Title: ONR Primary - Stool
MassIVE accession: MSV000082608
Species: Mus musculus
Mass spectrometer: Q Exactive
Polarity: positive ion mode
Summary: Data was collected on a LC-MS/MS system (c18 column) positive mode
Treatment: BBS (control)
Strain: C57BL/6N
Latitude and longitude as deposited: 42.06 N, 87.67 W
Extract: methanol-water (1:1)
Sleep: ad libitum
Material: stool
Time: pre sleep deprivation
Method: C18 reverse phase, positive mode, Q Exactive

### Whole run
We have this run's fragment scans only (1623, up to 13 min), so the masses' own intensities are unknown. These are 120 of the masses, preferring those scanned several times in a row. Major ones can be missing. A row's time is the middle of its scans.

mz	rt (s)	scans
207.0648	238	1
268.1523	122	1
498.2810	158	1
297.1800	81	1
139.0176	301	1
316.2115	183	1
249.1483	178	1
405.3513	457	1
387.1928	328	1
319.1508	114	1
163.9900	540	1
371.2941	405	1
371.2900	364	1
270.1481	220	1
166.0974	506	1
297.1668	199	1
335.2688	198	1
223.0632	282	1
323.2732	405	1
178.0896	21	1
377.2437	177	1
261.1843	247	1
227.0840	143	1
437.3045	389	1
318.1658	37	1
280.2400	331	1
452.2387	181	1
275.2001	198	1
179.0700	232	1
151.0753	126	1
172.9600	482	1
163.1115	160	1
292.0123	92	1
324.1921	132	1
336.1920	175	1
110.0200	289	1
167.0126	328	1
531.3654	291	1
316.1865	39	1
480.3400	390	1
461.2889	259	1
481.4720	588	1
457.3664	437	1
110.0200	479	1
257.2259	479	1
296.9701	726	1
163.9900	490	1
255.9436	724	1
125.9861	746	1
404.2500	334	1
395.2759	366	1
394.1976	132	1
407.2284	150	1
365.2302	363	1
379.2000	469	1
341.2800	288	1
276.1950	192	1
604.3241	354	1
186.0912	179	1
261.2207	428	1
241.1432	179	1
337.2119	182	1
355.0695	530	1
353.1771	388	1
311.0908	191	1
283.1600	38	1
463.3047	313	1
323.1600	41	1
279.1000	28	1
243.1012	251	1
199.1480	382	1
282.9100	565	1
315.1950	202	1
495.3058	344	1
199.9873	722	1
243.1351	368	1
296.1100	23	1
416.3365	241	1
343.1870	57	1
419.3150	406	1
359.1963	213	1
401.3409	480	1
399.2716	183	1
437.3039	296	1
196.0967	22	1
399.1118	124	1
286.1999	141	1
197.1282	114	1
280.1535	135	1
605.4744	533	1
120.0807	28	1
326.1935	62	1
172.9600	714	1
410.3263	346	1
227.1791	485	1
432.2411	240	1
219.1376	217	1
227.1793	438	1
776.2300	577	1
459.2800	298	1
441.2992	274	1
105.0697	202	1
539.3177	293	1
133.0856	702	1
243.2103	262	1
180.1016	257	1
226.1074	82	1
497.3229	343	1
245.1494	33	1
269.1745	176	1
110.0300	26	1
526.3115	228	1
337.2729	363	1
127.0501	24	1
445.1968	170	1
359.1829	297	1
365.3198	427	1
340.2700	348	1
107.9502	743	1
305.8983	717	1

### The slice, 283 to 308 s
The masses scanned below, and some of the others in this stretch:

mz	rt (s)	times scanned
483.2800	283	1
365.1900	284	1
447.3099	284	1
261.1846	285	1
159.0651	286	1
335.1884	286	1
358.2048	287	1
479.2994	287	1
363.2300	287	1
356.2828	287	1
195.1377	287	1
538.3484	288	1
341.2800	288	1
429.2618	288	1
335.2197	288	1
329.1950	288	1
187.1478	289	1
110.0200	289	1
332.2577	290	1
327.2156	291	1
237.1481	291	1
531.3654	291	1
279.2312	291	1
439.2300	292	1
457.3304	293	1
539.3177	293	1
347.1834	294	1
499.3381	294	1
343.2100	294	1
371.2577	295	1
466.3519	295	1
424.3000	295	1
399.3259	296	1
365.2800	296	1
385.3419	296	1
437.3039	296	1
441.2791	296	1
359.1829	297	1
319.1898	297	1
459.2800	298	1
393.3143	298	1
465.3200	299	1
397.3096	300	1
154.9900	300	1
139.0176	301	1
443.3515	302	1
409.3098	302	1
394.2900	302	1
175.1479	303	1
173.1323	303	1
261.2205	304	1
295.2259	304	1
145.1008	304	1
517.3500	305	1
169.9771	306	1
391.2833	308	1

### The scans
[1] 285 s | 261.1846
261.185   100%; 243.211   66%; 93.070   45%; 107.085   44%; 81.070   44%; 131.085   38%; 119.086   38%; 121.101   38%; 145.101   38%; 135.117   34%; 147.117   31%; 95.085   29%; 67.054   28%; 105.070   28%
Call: Composition C17H25O2+; not identified further. Estimated probability 1.00.
Peak assignments:
  261.185 = C17H25O2+ (precursor)
  147.117 = C11H15+
  145.101 = C11H13+
  135.117 = C10H15+
  131.085 = C10H11+
  121.101 = C9H13+
  119.086 = C9H11+
  107.085 = C8H11+
  105.070 = C8H9+
  95.085 = C7H11+
  93.070 = C7H9+
  81.070 = C6H9+
  67.054 = C5H7+

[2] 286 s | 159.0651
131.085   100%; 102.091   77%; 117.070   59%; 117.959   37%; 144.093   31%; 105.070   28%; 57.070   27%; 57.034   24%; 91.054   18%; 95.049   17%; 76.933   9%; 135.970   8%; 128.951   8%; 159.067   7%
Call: Likely inorganic or metal-containing ion. This scan alone may not settle the call. Estimated probability 0.78.

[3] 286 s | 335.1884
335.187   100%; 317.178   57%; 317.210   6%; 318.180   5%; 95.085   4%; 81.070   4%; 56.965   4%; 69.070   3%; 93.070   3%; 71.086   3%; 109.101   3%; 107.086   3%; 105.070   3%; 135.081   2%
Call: Best ion formula, uncertain: C19H28ClN2O+. This scan alone may not settle the call. Estimated probability 0.82.
Peak assignments:
  335.187 = C19H28ClN2O+ (precursor)
  317.178 = C19H26ClN2+ loss of H2O
  109.101 = C8H13+
  107.086 = C8H11+
  105.070 = C8H9+
  95.085 = C7H11+
  93.070 = C7H9+
  81.070 = C6H9+
  71.086 = C5H11+
  69.070 = C5H9+

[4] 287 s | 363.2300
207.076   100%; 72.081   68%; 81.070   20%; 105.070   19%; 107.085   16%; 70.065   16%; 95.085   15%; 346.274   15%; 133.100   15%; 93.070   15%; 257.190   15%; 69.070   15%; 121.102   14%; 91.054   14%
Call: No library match. No formula scored well. By mass alone: 133.100 C10H13+, 121.102 C9H13+, 107.085 C8H11+, 105.070 C8H9+, 95.085 C7H11+, 93.070 C7H9+, 91.054 C7H7+, 81.070 C6H9+, 72.081 C4H10N+, 70.065 C4H8N+, 69.070 C5H9+.

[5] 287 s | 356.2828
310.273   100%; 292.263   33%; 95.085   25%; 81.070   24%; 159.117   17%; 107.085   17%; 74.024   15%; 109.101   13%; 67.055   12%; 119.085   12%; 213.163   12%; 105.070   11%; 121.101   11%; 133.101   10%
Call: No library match. No formula scored well. By mass alone: 133.101 C10H13+, 121.101 C9H13+, 119.085 C9H11+, 109.101 C8H13+, 107.085 C8H11+, 105.070 C8H9+, 95.085 C7H11+, 81.070 C6H9+, 74.024 C2H4NO2+, 67.055 C5H7+.

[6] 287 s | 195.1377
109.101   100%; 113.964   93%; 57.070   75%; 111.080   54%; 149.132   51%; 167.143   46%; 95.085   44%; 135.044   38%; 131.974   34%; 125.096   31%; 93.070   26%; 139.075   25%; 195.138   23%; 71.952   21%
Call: Likely formula C12H18O2 ([M+H]+, ion C12H19O2+). Estimated probability 0.73.
Peak assignments:
  195.138 = C12H19O2+ (precursor)
  167.143 = C11H19O+ loss of CO
  149.132 = C11H17+ loss of CH2O2
  139.075 = C8H11O2+ loss of C4H8
  125.096 = C8H13O+ loss of C4H6O
  111.080 = C7H11O+ loss of C5H8O
  109.101 = C8H13+ loss of C4H6O2
  95.085 = C7H11+
  93.070 = C7H9+
  57.070 = C4H9+

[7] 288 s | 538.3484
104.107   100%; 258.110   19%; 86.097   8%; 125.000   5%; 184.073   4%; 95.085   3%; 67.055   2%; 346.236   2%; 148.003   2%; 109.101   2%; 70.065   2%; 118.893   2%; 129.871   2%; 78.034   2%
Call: Tentatively the lipid LPC 18:1;O (C26H52NO8P, [M+H]+). Estimated probability 0.62.
Peak assignments:
  258.110 = C8H21NO6P+
  125.000 = C2H6O4P+
  104.107 = C5H14NO+
  86.097 = C5H12N+

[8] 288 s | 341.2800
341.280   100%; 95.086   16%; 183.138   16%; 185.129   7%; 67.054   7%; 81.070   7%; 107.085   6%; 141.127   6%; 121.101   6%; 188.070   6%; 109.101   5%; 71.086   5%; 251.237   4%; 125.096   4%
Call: Best ion formula, uncertain: C19H37N2O3+. This scan alone may not settle the call. Estimated probability 0.85.
Peak assignments:
  341.280 = C19H37N2O3+ (precursor)
  251.237 = C17H31O+ loss of C2H6N2O2
  185.129 = C9H17N2O2+
  183.138 = C11H19O2+
  141.127 = C9H17O+
  125.096 = C8H13O+
  121.101 = C9H13+
  109.101 = C8H13+
  107.085 = C8H11+
  95.086 = C7H11+
  81.070 = C6H9+
  71.086 = C5H11+
  67.054 = C5H7+

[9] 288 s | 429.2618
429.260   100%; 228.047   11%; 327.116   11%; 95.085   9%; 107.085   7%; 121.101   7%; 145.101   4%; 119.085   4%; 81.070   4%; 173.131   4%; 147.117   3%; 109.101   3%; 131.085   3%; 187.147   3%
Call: Best ion formula, uncertain: C24H38NaO5+. Estimated probability 0.62.
Peak assignments:
  429.260 = C24H38NaO5+ (precursor)
  173.131 = C13H17+
  147.117 = C11H15+
  145.101 = C11H13+
  131.085 = C10H11+
  121.101 = C9H13+
  119.085 = C9H11+
  109.101 = C8H13+
  107.085 = C8H11+
  95.085 = C7H11+
  81.070 = C6H9+

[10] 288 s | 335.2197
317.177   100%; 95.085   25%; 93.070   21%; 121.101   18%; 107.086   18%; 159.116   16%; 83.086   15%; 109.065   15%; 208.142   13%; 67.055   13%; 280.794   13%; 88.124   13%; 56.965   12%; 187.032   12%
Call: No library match. No formula scored well. By mass alone: 159.116 C12H15+, 121.101 C9H13+, 109.065 C7H9O+, 107.086 C8H11+, 95.085 C7H11+, 93.070 C7H9+, 83.086 C6H11+, 67.055 C5H7+.

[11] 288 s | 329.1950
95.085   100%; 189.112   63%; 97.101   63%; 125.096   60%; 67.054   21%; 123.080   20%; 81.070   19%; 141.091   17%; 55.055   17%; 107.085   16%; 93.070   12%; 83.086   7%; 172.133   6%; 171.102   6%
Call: Likely formula C17H28O6 ([M+H]+, ion C17H29O6+). Estimated probability 0.80.
Peak assignments:
  189.112 = C9H17O4+
  171.102 = C9H15O3+
  141.091 = C8H13O2+
  125.096 = C8H13O+
  123.080 = C8H11O+
  107.085 = C8H11+
  97.101 = C7H13+
  95.085 = C7H11+
  93.070 = C7H9+
  83.086 = C6H11+
  81.070 = C6H9+
  67.054 = C5H7+
  55.055 = C4H7+

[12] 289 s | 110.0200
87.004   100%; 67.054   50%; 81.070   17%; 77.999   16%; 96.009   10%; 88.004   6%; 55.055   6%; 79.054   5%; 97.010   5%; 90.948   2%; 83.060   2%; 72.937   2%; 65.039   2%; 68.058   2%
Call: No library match. No formula scored well.

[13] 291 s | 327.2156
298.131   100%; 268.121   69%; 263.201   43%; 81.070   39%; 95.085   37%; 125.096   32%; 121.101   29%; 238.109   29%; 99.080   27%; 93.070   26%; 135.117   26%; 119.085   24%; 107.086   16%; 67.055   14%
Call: Best ion formula, uncertain: C18H31O5+. This scan alone may not settle the call. Estimated probability 0.85.
Peak assignments:
  263.201 = C17H27O2+ loss of CH2O2 + H2O
  135.117 = C10H15+
  125.096 = C8H13O+
  121.101 = C9H13+
  119.085 = C9H11+
  107.086 = C8H11+
  99.080 = C6H11O+
  95.085 = C7H11+
  93.070 = C7H9+
  81.070 = C6H9+
  67.055 = C5H7+

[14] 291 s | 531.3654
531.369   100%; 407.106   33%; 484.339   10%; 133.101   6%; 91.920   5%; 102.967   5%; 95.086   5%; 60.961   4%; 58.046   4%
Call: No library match. No formula scored well. By mass alone: 133.101 C10H13+, 95.086 C7H11+.

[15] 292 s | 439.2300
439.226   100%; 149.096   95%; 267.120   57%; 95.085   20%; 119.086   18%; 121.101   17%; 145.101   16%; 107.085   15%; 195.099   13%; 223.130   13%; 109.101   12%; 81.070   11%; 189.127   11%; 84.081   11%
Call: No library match. No formula scored well. By mass alone: 149.096 C10H13O+, 145.101 C11H13+, 121.101 C9H13+, 119.086 C9H11+, 109.101 C8H13+, 107.085 C8H11+, 95.085 C7H11+, 84.081 C5H10N+, 81.070 C6H9+.

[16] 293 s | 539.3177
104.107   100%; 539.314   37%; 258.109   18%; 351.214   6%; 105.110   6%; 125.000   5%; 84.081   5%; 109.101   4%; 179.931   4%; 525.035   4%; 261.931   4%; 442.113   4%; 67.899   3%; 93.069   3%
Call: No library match. No formula scored well. By mass alone: 104.107 C5H14NO+, 84.081 C5H10N+.

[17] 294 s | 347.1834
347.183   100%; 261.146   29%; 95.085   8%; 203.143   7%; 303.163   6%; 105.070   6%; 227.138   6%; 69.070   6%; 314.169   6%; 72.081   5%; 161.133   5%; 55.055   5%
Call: Best ion formula, uncertain: C18H28NaO5+. This scan alone may not settle the call. Estimated probability 0.72.
Peak assignments:
  347.183 = C18H28NaO5+ (precursor)
  261.146 = C14H22NaO3+ loss of C4H6O2
  203.143 = C14H19O+
  161.133 = C12H17+
  105.070 = C8H9+
  95.085 = C7H11+
  69.070 = C5H9+
  55.055 = C4H7+

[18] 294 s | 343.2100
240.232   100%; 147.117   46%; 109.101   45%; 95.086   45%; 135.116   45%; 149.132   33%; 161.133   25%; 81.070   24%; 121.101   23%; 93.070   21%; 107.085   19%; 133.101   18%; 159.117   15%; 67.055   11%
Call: Likely formula C18H30O6 ([M+H]+, ion C18H31O6+). This scan alone may not settle the call. Estimated probability 0.73.
Peak assignments:
  161.133 = C12H17+
  159.117 = C12H15+
  149.132 = C11H17+
  147.117 = C11H15+
  135.116 = C10H15+
  133.101 = C10H13+
  121.101 = C9H13+
  109.101 = C8H13+
  107.085 = C8H11+
  95.086 = C7H11+
  93.070 = C7H9+
  81.070 = C6H9+
  67.055 = C5H7+

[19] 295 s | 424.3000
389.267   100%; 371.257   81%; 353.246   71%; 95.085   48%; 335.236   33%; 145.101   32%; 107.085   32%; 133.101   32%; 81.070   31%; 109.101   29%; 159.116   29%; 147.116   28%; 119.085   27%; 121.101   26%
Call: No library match. No formula scored well. By mass alone: 159.116 C12H15+, 147.116 C11H15+, 145.101 C11H13+, 133.101 C10H13+, 121.101 C9H13+, 119.085 C9H11+, 109.101 C8H13+, 107.085 C8H11+, 95.085 C7H11+, 81.070 C6H9+.

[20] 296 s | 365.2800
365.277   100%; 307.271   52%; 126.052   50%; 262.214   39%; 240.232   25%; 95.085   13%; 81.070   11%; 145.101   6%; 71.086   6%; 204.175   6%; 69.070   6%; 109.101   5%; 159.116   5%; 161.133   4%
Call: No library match. No formula scored well. By mass alone: 161.133 C12H17+, 159.116 C12H15+, 145.101 C11H13+, 109.101 C8H13+, 95.085 C7H11+, 81.070 C6H9+, 71.086 C5H11+, 69.070 C5H9+.

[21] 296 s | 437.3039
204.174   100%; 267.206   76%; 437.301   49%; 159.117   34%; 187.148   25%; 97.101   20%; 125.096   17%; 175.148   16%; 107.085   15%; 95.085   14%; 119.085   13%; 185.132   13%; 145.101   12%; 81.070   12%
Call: Best ion formula, uncertain: C29H41O3+. Another ion of the same compound would help confirm this. Estimated probability 0.60.
Peak assignments:
  437.301 = C29H41O3+ (precursor)
  187.148 = C14H19+
  185.132 = C14H17+
  175.148 = C13H19+
  159.117 = C12H15+
  145.101 = C11H13+
  125.096 = C8H13O+
  119.085 = C9H11+
  107.085 = C8H11+
  97.101 = C7H13+
  95.085 = C7H11+
  81.070 = C6H9+

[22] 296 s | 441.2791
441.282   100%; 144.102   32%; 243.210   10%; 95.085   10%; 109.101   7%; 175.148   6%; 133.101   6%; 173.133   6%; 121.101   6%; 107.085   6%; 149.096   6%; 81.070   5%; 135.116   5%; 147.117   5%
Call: Best ion formula, uncertain: C20H43NO7P+. The selected precursor is its M+1 isotope peak. Estimated probability 0.60.

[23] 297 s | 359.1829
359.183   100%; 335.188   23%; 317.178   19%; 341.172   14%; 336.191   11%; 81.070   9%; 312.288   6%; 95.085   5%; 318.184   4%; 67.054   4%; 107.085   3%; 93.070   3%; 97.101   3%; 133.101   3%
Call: Best ion formula, uncertain: C19H28NaO5+.

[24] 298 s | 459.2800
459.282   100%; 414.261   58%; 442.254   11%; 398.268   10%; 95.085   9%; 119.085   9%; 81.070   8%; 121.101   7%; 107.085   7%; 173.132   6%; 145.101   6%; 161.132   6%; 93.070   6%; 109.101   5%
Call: Likely formula C24H40N2O5 ([M+Na]+, ion C24H40N2NaO5+). Estimated probability 0.74.
Peak assignments:
  459.282 = C24H40N2NaO5+ (precursor)
  414.261 = C23H37NNaO4+ loss of CH3NO
  173.132 = C13H17+
  161.132 = C12H17+
  145.101 = C11H13+
  121.101 = C9H13+
  119.085 = C9H11+
  109.101 = C8H13+
  107.085 = C8H11+
  95.085 = C7H11+
  93.070 = C7H9+
  81.070 = C6H9+

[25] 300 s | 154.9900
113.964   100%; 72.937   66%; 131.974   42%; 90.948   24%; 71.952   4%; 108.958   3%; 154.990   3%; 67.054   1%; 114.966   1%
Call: Likely inorganic or metal-containing ion. Estimated probability 0.80.

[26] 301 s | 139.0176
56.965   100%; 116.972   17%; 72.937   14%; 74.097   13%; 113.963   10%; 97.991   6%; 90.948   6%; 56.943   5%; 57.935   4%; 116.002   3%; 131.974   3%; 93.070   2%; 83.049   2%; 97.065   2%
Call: Likely inorganic or metal-containing ion. Estimated probability 0.80.

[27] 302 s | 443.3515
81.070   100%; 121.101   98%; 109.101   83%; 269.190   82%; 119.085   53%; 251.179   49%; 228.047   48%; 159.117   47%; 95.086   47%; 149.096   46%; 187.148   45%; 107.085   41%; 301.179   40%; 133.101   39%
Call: Likely formula C29H46O3 ([M+H]+, ion C29H47O3+). Estimated probability 0.82.
Peak assignments:
  301.179 = C19H25O3+
  269.190 = C19H25O+
  187.148 = C14H19+
  159.117 = C12H15+
  149.096 = C10H13O+
  133.101 = C10H13+
  121.101 = C9H13+
  119.085 = C9H11+
  109.101 = C8H13+
  107.085 = C8H11+
  95.086 = C7H11+
  81.070 = C6H9+
Possible structures for C29H46O3 [M+H]+ (probability):
  0.09 C=C1C(=CC=C2CCCC3(C)C2CCC3C(C)C=CCCCC(C)(C)O)CC(O)CC1O
  0.06 C=C1C(=CC=C2CCCC3(C)C2CCC3C(C)C=CC(O)CCC(C)C)CC(O)CC1O
  0.85 not listed

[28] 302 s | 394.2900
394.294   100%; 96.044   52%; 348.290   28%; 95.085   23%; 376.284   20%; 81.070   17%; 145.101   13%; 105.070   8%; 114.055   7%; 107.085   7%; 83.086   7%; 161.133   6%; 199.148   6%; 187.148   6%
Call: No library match. No formula scored well. By mass alone: 161.133 C12H17+, 145.101 C11H13+, 114.055 C5H8NO2+, 107.085 C8H11+, 105.070 C8H9+, 96.044 C5H6NO+, 95.085 C7H11+, 83.086 C6H11+, 81.070 C6H9+.

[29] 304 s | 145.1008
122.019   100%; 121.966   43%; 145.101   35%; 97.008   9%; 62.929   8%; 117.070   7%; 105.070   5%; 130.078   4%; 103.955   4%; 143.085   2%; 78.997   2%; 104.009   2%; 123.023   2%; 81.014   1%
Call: Composition C11H13+; not identified further. This scan alone may not settle the call. Much of the strong signal is not assigned to this ion.

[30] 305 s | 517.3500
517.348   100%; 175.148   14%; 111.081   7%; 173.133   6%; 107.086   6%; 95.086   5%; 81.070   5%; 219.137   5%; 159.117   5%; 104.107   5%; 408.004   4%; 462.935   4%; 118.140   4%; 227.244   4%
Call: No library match. No formula scored well. By mass alone: 159.117 C12H15+, 111.081 C7H11O+, 107.086 C8H11+, 104.107 C5H14NO+, 95.086 C7H11+, 81.070 C6H9+.

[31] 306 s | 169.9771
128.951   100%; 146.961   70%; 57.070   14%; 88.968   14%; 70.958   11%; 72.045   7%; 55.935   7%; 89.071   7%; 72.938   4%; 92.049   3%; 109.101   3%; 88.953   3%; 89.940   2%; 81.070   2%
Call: Likely inorganic or metal-containing ion. Estimated probability 0.80.

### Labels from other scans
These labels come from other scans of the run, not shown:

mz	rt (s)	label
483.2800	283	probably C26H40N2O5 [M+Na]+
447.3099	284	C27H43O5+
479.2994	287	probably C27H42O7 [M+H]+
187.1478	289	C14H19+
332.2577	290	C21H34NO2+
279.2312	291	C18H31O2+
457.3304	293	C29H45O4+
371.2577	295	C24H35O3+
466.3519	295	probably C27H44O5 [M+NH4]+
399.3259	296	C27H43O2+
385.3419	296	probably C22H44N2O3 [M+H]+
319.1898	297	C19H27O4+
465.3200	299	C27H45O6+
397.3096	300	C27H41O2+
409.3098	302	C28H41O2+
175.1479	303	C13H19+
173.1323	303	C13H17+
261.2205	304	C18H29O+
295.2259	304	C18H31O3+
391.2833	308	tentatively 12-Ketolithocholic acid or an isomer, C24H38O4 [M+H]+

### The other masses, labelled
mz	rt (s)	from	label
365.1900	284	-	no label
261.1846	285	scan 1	C17H25O2+
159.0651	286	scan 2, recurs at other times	probably an inorganic or metal-containing ion (perhaps background, or a peak's tail)
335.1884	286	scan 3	tentatively C19H28ClN2O+
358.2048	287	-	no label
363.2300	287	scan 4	no label
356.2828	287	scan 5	no label
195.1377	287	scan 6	probably C12H18O2 [M+H]+
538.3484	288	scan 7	tentatively LPC 18:1;O, C26H52NO8P [M+H]+
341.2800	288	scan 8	tentatively C19H37N2O3+
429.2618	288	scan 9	tentatively C24H38NaO5+
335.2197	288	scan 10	no label
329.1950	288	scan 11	probably C17H28O6 [M+H]+
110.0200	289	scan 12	no label
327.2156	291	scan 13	tentatively C18H31O5+
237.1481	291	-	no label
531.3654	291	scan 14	no label
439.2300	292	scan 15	no label
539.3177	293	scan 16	no label
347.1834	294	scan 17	tentatively C18H28NaO5+
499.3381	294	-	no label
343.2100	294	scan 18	probably C18H30O6 [M+H]+
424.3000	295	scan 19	no label
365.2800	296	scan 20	no label
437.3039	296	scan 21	tentatively C29H41O3+
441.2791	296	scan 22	perhaps an isotope peak of C20H43NO7P+
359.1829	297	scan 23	tentatively C19H28NaO5+
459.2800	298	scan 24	probably C24H40N2O5 [M+Na]+
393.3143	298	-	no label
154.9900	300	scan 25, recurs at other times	probably an inorganic or metal-containing ion (perhaps background, or a peak's tail)
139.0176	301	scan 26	probably an inorganic or metal-containing ion
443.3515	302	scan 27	probably C29H46O3 [M+H]+
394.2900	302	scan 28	no label
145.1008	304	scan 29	probably C11H13+ (the spectrum may be mixed)
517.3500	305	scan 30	no label
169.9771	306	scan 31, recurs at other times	probably an inorganic or metal-containing ion (perhaps background, or a peak's tail)